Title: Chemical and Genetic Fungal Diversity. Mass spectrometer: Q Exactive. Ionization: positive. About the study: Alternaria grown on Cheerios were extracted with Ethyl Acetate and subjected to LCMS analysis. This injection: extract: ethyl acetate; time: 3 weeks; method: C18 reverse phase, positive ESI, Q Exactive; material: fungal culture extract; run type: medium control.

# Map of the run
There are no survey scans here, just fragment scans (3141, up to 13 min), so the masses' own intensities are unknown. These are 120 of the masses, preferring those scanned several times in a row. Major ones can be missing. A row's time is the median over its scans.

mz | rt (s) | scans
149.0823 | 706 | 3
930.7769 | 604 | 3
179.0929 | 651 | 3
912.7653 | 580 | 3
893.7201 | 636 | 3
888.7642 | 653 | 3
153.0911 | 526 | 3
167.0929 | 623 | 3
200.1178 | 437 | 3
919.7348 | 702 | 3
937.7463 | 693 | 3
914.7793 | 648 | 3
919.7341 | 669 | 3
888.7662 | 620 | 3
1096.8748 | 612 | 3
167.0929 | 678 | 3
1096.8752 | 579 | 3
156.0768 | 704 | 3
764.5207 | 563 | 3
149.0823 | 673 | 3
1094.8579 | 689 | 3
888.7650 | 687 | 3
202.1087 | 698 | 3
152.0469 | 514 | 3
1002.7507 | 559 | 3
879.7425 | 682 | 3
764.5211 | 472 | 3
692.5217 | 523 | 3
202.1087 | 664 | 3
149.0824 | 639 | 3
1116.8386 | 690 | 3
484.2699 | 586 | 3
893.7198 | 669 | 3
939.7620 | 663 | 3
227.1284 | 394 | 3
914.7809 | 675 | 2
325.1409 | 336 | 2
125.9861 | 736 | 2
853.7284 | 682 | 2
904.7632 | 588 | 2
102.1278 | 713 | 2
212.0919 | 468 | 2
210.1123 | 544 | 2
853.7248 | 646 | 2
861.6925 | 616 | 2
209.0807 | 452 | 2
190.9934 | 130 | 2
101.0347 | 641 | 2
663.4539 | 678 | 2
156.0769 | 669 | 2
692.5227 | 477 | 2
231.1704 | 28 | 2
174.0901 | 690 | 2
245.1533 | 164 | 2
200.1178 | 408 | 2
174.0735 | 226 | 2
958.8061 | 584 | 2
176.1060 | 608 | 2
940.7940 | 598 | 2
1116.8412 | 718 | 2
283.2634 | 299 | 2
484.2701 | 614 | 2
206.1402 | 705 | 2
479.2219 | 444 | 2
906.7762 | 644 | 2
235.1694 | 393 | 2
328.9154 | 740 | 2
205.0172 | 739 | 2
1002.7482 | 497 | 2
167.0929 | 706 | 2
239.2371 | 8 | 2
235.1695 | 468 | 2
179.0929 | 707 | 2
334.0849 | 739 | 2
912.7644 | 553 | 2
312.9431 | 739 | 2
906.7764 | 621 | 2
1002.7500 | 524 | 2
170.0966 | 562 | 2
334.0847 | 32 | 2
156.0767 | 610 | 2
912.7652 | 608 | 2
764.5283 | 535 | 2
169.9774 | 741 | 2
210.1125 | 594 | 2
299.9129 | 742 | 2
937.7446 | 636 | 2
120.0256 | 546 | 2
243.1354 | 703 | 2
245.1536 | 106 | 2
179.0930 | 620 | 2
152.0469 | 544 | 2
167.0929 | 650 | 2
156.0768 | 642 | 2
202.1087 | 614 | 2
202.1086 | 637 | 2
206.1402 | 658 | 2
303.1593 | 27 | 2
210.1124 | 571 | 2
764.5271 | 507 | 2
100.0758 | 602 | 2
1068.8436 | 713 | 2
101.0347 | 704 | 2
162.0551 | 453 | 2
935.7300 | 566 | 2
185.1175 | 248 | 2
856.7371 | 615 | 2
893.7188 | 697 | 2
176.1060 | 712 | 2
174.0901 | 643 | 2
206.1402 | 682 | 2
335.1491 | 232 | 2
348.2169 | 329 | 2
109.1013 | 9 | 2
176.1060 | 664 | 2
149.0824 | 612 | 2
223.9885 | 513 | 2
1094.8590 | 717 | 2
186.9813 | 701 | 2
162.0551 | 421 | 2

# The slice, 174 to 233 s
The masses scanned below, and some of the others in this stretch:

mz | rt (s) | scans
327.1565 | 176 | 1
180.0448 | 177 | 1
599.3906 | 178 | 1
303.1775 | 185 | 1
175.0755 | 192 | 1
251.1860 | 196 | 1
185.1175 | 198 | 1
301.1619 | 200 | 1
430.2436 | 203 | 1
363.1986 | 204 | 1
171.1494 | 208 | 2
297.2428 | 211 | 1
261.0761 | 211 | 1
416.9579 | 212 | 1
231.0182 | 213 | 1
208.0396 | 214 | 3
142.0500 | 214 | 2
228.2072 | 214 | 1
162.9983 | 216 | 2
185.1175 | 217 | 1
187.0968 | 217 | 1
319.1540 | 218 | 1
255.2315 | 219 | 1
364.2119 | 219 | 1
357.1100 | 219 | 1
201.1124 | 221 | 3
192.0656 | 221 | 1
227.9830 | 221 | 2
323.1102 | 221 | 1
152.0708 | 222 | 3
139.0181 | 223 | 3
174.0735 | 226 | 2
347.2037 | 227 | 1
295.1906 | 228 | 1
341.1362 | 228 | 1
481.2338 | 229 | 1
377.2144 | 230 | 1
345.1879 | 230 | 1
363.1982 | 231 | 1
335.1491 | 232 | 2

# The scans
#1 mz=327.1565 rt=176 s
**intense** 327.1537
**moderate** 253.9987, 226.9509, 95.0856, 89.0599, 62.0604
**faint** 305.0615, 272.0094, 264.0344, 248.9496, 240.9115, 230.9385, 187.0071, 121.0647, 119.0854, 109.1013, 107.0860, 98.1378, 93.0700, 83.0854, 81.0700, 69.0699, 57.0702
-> Fragments with one fitting formula: 121.0647 C8H9O+, 119.0854 C9H11+, 109.1013 C8H13+, 107.0860 C8H11+, 95.0856 C7H11+, 93.0700 C7H9+, 89.0599 C4H9O2+, 83.0854 C6H11+, 81.0700 C6H9+, 69.0699 C5H9+, 62.0604 C2H8NO+, 57.0702 C4H9+.

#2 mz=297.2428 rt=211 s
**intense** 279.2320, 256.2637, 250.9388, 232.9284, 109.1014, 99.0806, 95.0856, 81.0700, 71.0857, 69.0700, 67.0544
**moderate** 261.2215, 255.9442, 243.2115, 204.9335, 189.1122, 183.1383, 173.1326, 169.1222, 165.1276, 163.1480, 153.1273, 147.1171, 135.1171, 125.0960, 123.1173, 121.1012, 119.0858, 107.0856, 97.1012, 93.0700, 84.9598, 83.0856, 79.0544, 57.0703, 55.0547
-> Ion formula C18H33O3+; adduct and structure open.
Annotated peaks:
55.0547 C4H7+
57.0703 C4H9+
67.0544 C5H7+
69.0700 C5H9+
71.0857 C5H11+
79.0544 C6H7+
81.0700 C6H9+
83.0856 C6H11+
93.0700 C7H9+
95.0856 C7H11+
97.1012 C7H13+
99.0806 C6H11O+
107.0856 C8H11+
109.1014 C8H13+
119.0858 C9H11+
121.1012 C9H13+
123.1173 C9H15+
125.0960 C8H13O+
135.1171 C10H15+
147.1171 C11H15+
153.1273 C10H17O+
163.1480 C12H19+
165.1276 C11H17O+
169.1222 C10H17O2+
183.1383 C11H19O2+
243.2115 C18H27+
261.2215 C18H29O+
279.2320 C18H31O2+

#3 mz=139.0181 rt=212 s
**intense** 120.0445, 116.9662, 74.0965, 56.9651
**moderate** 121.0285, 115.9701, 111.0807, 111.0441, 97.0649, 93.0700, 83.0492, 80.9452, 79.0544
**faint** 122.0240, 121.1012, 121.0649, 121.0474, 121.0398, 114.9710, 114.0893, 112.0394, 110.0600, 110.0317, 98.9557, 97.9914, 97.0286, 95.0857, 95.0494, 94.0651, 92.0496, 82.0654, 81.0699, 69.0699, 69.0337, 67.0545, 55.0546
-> No annotation.

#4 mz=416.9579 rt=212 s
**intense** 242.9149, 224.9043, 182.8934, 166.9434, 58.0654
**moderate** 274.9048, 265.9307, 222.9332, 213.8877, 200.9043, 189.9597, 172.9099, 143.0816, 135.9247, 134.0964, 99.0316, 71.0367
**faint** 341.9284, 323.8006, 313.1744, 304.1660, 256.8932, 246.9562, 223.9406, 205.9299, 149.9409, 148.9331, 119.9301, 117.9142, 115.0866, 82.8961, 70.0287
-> Reads as inorganic or metal-containing ion.

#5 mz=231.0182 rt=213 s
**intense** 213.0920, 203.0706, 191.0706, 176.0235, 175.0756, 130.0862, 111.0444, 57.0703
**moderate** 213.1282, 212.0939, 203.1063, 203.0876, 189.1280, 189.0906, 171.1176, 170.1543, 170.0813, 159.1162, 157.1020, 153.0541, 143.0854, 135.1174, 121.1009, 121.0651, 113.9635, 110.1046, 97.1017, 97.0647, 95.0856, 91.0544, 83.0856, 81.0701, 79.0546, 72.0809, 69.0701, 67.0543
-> Fragments with one fitting formula: 111.0444 C6H7O2+, 79.0546 C6H7+, 67.0543 C5H7+.

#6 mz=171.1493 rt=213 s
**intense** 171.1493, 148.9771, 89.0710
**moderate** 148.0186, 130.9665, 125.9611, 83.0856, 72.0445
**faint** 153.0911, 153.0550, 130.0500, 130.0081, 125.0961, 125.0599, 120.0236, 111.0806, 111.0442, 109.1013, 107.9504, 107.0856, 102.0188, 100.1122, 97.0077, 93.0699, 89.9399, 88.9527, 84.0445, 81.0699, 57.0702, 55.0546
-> Tentative composition C9H19N2O+.

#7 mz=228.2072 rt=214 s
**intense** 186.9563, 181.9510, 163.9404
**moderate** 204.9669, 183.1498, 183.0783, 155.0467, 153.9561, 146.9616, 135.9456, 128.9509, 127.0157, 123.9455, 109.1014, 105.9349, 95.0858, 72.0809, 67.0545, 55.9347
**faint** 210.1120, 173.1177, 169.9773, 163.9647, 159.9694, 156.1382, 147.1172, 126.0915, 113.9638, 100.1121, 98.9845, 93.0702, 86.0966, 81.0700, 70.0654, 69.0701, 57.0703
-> Ion formula C12H26N3O+; adduct and structure open. A better scan would help confirm this. Some main peaks are unassigned, so the spectrum may be mixed.

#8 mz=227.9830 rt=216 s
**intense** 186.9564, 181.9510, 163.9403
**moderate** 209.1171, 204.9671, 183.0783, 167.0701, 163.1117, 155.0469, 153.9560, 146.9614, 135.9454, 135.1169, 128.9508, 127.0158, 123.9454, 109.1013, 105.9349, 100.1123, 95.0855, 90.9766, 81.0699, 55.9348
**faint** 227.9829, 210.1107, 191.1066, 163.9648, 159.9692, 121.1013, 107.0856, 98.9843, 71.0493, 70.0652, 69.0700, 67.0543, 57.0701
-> Likely iron adduct ion: FeC6H8N2O4+.

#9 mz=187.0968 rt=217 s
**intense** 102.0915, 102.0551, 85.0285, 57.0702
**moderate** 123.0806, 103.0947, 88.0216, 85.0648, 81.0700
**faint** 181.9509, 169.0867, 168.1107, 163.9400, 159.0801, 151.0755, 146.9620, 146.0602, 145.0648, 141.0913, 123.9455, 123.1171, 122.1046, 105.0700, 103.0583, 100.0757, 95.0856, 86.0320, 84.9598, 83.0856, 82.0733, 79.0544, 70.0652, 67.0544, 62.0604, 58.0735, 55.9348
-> Tentative composition C9H15O4+.
Annotated peaks:
57.0702 C4H9+
67.0544 C5H7+
81.0700 C6H9+
83.0856 C6H11+
85.0285 C4H5O2+
85.0648 C5H9O+
95.0856 C7H11+
105.0700 C8H9+
123.0806 C8H11O+
141.0913 C8H13O2+
151.0755 C9H11O2+
169.0867 C9H13O3+

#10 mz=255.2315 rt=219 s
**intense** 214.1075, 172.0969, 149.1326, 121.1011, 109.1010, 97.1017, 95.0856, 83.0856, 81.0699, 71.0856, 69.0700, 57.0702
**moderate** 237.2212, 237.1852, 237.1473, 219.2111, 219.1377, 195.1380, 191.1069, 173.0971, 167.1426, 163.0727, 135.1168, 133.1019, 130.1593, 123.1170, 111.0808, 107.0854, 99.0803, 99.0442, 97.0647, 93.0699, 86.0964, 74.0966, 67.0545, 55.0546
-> Neutral losses: H2O to 237.2212, 2 H2O to 219.2111. Fragments with one fitting formula: 123.1170 C9H15+, 111.0808 C7H11O+, 109.1010 C8H13+, 99.0803 C6H11O+, 99.0442 C5H7O2+, 97.1017 C7H13+, 97.0647 C6H9O+, 95.0856 C7H11+, 83.0856 C6H11+, 81.0699 C6H9+, 71.0856 C5H11+, 69.0700 C5H9+, 67.0545 C5H7+, 57.0702 C4H9+, 55.0546 C4H7+.

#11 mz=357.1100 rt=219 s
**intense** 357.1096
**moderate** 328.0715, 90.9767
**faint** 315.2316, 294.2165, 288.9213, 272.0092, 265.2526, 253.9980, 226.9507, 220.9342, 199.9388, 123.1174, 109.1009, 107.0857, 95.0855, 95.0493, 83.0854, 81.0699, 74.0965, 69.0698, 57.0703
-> C18H22KO5+; most likely C18H22O5 as [M+K]+. No structure assigned. Another ion of the same compound would help confirm this.
Annotated peaks:
57.0703 C4H9+
69.0698 C5H9+
81.0699 C6H9+
83.0854 C6H11+
95.0493 C6H7O+
95.0855 C7H11+
107.0857 C8H11+
109.1009 C8H13+
123.1174 C9H15+
253.9980 C12H7KO4+•
272.0092 C12H9KO5+•
328.0715 C16H17KO5+•
357.1096 C18H22KO5+ precursor

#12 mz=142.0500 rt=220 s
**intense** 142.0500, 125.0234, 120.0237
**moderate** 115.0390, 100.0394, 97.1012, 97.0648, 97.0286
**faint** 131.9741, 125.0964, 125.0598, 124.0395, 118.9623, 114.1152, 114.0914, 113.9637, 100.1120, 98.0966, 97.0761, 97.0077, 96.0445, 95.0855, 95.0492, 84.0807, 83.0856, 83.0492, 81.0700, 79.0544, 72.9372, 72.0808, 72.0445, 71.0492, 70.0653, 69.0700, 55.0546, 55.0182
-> Ion formula C6H8NO3+; adduct and structure open. A better scan would help confirm this.
Annotated peaks:
55.0182 C3H3O+
55.0546 C4H7+
70.0653 C4H8N+
71.0492 C4H7O+
72.0445 C3H6NO+
83.0492 C5H7O+
96.0445 C5H6NO+
97.0286 C5H5O2+
100.0394 C4H6NO2+
115.0390 C5H7O3+
124.0395 C6H6NO2+
125.0234 C6H5O3+
142.0500 C6H8NO3+ precursor

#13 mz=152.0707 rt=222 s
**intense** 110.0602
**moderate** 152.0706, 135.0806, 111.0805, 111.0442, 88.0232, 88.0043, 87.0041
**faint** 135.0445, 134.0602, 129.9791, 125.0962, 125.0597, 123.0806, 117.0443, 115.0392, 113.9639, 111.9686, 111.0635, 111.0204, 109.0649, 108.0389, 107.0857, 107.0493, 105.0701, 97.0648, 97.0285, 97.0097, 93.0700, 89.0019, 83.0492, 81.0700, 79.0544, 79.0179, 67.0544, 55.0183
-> C8H10NO2+; most likely C8H9NO2 as [M+H]+. No structure assigned.
Annotated peaks:
55.0183 C3H3O+
67.0544 C5H7+
79.0544 C6H7+
81.0700 C6H9+
83.0492 C5H7O+
93.0700 C7H9+
97.0285 C5H5O2+
97.0648 C6H9O+
109.0649 C7H9O+
110.0602 C6H8NO+
111.0442 C6H7O2+
125.0597 C7H9O2+
152.0706 C8H10NO2+ precursor
Chance of each structure for C8H9NO2 [M+H]+:
Acetaminophen, CC(=O)Nc1ccc(O)cc1: 26%
3-Acetamidophenol, CC(=O)Nc1cccc(O)c1: 8%
not listed: 66%

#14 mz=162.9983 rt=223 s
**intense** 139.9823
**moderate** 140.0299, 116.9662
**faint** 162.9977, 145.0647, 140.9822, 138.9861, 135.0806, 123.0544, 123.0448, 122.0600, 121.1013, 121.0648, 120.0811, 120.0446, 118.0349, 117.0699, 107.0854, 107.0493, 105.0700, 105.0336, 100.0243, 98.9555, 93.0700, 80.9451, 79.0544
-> Reads as inorganic or metal-containing ion. A better scan would help confirm this.

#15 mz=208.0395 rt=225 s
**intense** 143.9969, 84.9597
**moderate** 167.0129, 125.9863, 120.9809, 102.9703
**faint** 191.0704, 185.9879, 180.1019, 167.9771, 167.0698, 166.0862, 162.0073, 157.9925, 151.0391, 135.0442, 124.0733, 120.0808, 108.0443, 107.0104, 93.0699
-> Likely calcium adduct ion: CaC7H10N3O2+.

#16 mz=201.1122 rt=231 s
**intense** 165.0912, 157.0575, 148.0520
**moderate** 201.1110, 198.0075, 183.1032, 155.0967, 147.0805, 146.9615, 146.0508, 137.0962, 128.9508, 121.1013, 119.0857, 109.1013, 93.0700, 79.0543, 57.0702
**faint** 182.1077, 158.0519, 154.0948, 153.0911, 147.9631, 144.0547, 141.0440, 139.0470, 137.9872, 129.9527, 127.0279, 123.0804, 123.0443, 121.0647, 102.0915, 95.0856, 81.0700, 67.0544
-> C10H17O4+; most likely C10H16O4 as [M+H]+. No structure assigned.

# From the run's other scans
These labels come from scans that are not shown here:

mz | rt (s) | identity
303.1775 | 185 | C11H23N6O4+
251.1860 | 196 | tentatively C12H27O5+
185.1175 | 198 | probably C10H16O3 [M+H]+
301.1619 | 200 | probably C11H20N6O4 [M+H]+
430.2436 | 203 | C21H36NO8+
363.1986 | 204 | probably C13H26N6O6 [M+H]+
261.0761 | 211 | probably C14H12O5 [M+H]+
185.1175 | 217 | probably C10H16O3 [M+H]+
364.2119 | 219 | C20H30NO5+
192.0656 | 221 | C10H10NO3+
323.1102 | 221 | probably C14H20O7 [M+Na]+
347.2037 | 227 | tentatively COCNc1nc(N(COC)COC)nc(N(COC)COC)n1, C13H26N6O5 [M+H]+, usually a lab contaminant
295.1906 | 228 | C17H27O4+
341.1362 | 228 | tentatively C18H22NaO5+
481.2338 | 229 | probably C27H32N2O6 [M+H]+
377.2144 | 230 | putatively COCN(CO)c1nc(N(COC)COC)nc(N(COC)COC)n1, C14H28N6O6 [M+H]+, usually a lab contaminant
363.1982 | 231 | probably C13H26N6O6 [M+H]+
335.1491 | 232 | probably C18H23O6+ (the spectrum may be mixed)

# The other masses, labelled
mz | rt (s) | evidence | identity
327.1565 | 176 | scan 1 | unlabelled
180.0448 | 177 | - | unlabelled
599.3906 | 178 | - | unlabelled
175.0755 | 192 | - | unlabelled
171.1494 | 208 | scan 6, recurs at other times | tentatively C9H19N2O+ (perhaps background, or a peak's tail)
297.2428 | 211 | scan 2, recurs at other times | C18H33O3+ (perhaps background, or a peak's tail)
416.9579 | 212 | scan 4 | probably an inorganic or metal-containing ion
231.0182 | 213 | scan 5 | unlabelled
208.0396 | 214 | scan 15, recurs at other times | probably a calcium adduct ion (perhaps background, or a peak's tail)
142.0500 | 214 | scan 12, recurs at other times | probably C6H8NO3+ (perhaps background, or a peak's tail)
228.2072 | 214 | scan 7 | probably C12H26N3O+ (the spectrum may be mixed)
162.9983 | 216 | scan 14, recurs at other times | probably an inorganic or metal-containing ion (perhaps background, or a peak's tail)
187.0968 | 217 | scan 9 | tentatively C9H15O4+
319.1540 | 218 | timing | probably [M+H]+ of the molecule that gives 357.1100 (C18H22O5)
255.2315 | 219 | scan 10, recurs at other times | unlabelled (perhaps background, or a peak's tail)
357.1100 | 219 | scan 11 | probably C18H22O5 [M+K]+
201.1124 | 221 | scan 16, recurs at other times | probably C10H16O4 [M+H]+ (perhaps background, or a peak's tail)
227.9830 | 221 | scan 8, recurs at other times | probably an iron adduct ion (perhaps background, or a peak's tail)
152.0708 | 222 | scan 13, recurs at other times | probably C8H9NO2 [M+H]+ (perhaps background, or a peak's tail)
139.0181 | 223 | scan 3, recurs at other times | unlabelled (perhaps background, or a peak's tail)
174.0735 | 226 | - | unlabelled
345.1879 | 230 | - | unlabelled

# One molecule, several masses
- At 219 s, 2 masses probably come from one molecule, C18H22O5: 357.1100 [M+K]+ and 319.1540 [M+H]+.